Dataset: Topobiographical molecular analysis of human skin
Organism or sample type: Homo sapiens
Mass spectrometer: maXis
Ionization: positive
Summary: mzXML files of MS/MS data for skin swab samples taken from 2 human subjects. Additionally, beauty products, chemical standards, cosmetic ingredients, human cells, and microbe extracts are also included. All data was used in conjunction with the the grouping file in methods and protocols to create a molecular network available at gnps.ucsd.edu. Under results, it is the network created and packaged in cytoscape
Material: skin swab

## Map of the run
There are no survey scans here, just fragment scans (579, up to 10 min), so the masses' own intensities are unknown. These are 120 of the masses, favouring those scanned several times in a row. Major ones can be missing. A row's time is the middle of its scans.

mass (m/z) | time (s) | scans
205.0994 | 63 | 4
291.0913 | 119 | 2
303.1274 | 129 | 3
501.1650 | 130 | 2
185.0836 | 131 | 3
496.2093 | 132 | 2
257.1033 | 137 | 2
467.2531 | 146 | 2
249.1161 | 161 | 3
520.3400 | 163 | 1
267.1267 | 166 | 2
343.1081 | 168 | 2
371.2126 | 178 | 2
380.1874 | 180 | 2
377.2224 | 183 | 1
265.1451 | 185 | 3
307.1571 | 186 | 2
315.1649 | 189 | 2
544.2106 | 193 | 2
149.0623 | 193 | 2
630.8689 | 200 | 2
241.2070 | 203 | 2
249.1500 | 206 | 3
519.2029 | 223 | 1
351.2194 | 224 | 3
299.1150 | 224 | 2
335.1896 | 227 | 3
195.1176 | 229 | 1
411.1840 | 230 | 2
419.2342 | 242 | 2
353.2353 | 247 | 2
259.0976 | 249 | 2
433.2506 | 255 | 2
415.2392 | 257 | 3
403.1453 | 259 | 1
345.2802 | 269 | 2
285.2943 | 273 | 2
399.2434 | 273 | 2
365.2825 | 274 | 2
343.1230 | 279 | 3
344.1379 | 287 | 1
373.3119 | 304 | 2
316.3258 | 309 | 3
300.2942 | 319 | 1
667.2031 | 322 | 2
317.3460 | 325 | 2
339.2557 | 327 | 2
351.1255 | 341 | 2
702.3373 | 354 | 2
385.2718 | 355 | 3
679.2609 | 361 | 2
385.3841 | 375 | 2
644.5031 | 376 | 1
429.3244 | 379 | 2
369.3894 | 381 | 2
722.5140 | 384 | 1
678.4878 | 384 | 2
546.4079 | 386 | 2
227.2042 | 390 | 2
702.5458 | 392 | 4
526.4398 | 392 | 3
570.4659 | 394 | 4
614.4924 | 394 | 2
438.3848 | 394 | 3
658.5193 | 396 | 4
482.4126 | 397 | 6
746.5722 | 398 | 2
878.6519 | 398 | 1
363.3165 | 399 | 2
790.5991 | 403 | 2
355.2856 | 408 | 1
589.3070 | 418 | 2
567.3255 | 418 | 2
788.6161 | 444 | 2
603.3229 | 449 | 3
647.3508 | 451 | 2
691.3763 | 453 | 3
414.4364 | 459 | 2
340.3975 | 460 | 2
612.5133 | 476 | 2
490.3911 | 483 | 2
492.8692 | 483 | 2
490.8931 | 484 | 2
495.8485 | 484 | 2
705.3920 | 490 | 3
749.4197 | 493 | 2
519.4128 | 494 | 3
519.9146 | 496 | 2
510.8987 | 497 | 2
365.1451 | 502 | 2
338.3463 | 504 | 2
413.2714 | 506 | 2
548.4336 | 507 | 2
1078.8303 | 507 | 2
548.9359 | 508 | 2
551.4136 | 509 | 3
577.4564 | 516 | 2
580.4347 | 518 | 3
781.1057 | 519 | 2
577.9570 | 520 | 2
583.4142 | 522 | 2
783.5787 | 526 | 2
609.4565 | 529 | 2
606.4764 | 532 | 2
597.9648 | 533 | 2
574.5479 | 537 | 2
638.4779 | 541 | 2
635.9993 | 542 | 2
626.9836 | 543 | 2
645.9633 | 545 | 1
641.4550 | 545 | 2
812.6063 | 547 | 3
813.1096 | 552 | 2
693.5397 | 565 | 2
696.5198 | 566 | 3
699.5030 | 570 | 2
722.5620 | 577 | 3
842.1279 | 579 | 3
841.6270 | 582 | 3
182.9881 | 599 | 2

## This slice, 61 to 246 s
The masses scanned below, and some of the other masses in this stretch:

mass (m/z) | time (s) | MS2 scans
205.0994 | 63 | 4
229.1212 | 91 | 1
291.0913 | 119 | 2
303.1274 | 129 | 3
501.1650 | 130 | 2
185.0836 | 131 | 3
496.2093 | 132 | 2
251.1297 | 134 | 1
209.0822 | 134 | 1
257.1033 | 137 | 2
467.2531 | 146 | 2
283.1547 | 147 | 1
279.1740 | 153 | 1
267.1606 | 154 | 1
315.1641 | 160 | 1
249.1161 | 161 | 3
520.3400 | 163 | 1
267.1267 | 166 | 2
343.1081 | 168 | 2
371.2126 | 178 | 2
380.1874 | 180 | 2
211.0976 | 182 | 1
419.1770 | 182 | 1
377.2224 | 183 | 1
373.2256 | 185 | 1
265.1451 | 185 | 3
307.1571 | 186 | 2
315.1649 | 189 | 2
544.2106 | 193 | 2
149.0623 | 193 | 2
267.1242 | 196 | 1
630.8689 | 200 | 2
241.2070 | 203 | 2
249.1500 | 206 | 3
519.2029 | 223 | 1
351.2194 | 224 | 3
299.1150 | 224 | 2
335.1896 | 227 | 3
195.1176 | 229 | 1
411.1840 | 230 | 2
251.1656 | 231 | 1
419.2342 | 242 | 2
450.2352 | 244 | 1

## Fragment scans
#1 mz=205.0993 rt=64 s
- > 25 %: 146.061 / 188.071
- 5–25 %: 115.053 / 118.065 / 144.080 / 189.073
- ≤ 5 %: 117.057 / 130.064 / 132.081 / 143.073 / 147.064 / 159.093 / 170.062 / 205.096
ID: [M+H]+ of C11H12N2O2, probably Tryptophan, NC(Cc1c[nH]c2ccccc12)C(=O)O. Estimated probability 0.83. Likely class: Indoles and derivatives.
Assigned peaks: 115.053 = C9H7+ (C2H6N2O2 lost); 118.065 = C8H8N+ from *c1c[nH]c2ccccc12; 130.064 = C9H8N+ indolylmethyl (quinolinium); 132.081 = C9H10N+ from *Cc1c[nH]c2ccccc12; 144.080 = C10H10N+ (CH3NO2 lost); 146.061 = C9H8NO+ (C2H5NO lost); 188.071 = C11H10NO2+ (NH3 lost); 205.096 = precursor
Ranked candidates for C11H12N2O2 [M+H]+: 0.83 Tryptophan, NC(Cc1c[nH]c2ccccc12)C(=O)O; 0.17 something else

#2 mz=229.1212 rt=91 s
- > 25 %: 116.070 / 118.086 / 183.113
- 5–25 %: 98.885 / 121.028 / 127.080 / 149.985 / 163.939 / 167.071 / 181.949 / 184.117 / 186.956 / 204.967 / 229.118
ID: [M+H]+ of C10H16N2O4; a weak lead is Pyroglutamylvaline, CC(C)C(NC(=O)C1CCC(=O)N1)C(=O)O or something close to it. Estimated probability 0.58.
Assigned peaks: 116.070 = C5H10NO2+; 118.086 = C5H12NO2+; 121.028 = C7H5O2+; 167.071 = C9H11O3+ (CH6N2O lost); 183.113 = C9H15N2O2+ (CH2O2 lost); 229.118 = precursor
Ranked candidates for C10H16N2O4 [M+H]+: 0.45 Pyroglutamylvaline, CC(C)C(NC(=O)C1CCC(=O)N1)C(=O)O; 0.55 something else

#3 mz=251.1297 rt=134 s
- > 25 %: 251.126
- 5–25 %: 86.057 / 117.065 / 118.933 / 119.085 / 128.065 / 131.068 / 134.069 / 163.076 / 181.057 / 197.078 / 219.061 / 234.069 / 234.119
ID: Ion formula probably C14H19O4+. Possibly formed in the source.

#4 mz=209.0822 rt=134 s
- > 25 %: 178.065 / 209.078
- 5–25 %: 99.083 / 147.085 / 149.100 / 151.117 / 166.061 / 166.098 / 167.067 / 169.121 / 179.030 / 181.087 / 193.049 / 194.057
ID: Ion formula probably C11H13O4+. This scan alone may not settle the call.

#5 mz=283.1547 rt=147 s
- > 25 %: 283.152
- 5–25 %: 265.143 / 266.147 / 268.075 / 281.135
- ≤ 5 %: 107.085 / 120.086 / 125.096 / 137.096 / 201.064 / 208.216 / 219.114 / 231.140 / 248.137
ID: Ion formula probably C15H23O5+. This scan alone may not settle the call.

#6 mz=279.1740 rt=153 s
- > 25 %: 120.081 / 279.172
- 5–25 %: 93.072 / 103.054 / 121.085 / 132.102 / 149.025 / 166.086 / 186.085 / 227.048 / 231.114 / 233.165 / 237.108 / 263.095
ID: Ion formula probably C15H23N2O3+. Estimated probability 0.54. Likely class: Carboxylic acids and derivatives.
Assigned peaks: 103.054 = C8H7+; 120.081 = C8H10N+; 132.102 = C6H14NO2+; 166.086 = C9H12NO2+; 231.114 = C13H15N2O2+; 233.165 = C14H21N2O+ (CH2O2 lost); 279.172 = precursor

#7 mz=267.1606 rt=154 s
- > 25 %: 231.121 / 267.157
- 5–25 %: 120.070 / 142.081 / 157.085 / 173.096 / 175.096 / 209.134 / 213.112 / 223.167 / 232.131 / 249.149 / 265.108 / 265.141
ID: Ion formula probably C15H23O4+. This scan alone may not settle the call.

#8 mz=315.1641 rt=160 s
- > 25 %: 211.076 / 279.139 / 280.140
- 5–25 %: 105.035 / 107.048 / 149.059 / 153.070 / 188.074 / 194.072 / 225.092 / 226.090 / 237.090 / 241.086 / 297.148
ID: Likely metal adduct ion. Estimated probability 0.55.

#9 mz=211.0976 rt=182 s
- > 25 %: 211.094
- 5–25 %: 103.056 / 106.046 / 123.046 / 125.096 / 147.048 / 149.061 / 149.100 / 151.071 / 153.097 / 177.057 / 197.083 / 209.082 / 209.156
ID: Ion formula probably C11H15O4+.

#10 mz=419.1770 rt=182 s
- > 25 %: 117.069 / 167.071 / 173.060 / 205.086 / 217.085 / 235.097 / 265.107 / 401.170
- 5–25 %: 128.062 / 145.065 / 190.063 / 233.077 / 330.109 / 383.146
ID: Likely metal adduct ion. Estimated probability 0.55.

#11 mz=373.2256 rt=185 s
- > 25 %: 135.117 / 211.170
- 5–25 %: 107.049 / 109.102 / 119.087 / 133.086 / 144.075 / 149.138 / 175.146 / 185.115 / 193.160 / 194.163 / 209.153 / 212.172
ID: Likely formula C19H32O7 ([M+H]+, ion C19H33O7+). Estimated probability 0.77.
Assigned peaks: 107.049 = C7H7O+; 109.102 = C8H13+; 119.087 = C9H11+; 133.086 = C6H13O3+; 135.117 = C10H15+; 175.146 = C13H19+; 185.115 = C10H17O3+; 209.153 = C13H21O2+; 211.170 = C13H23O2+

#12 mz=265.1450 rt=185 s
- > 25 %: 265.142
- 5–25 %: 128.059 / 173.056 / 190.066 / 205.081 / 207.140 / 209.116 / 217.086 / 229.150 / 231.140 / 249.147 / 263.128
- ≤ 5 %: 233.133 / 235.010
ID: Ion formula probably C15H21O4+.

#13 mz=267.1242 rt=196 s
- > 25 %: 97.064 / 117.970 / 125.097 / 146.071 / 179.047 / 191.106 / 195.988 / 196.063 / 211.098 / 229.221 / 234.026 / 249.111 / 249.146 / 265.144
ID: Ion formula probably C14H19O5+. This scan alone may not settle the call.

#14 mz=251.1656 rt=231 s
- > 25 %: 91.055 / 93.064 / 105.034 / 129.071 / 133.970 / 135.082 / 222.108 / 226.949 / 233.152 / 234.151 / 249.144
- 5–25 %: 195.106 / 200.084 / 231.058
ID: Ion formula probably C15H23O3+. This scan alone may not settle the call.

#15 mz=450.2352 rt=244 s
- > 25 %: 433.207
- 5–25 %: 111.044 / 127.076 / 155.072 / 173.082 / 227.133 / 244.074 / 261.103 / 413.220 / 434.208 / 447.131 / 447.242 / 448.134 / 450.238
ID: Likely formula C20H32O10 ([M+NH4]+, ion C20H36NO10+). This scan alone may not settle the call. Estimated probability 0.77.
Assigned peaks: 111.044 = C6H7O2+; 127.076 = C7H11O2+; 173.082 = C8H13O4+; 244.074 = C17H10NO+; 433.207 = C20H33O10+ (NH3 lost)
Ranked candidates for C20H32O10 [M+NH4]+: 0.38 1,4,7,14,17,20-hexaoxacyclohexacosane-8,13,21,26-tetrone, O=C1CCCCC(=O)OCCOCCOC(=O)CCCCC(=O)OCCOCCO1; 0.06 C1COC2COC3C(COC23)OCCOCCOC2COC3C(COC23)OCCO1; 0.56 something else

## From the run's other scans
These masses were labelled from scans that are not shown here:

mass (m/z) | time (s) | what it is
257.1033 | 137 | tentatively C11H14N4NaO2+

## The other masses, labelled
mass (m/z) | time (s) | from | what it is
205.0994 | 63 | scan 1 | likely Tryptophan, C11H12N2O2 [M+H]+
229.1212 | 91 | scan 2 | tentatively Pyroglutamylvaline or an isomer, C10H16N2O4 [M+H]+
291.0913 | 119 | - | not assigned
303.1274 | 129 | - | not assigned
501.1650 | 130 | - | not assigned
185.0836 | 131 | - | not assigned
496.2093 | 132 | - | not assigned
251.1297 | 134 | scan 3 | tentatively C14H19O4+
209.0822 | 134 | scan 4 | tentatively C11H13O4+
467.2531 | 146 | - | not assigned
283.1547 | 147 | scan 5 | tentatively C15H23O5+
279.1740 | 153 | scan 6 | tentatively C15H23N2O3+
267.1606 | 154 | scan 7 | tentatively C15H23O4+
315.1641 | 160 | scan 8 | probably a metal adduct ion
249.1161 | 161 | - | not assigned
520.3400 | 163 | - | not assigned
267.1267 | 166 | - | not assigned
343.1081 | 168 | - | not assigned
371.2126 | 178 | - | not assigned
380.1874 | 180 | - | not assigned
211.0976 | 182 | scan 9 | tentatively C11H15O4+
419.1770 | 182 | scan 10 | probably a metal adduct ion
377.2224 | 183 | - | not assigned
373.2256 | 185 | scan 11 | probably C19H32O7 [M+H]+
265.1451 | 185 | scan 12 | tentatively C15H21O4+
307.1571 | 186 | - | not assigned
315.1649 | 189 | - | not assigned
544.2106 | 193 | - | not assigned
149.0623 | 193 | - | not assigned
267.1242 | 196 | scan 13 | tentatively C14H19O5+
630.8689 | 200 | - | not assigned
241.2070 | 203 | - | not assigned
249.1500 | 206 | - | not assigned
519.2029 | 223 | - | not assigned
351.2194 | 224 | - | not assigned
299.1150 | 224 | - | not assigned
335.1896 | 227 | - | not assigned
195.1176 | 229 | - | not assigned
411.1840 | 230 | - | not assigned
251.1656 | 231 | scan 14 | tentatively C15H23O3+
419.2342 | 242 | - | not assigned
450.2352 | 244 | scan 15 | probably C20H32O10 [M+NH4]+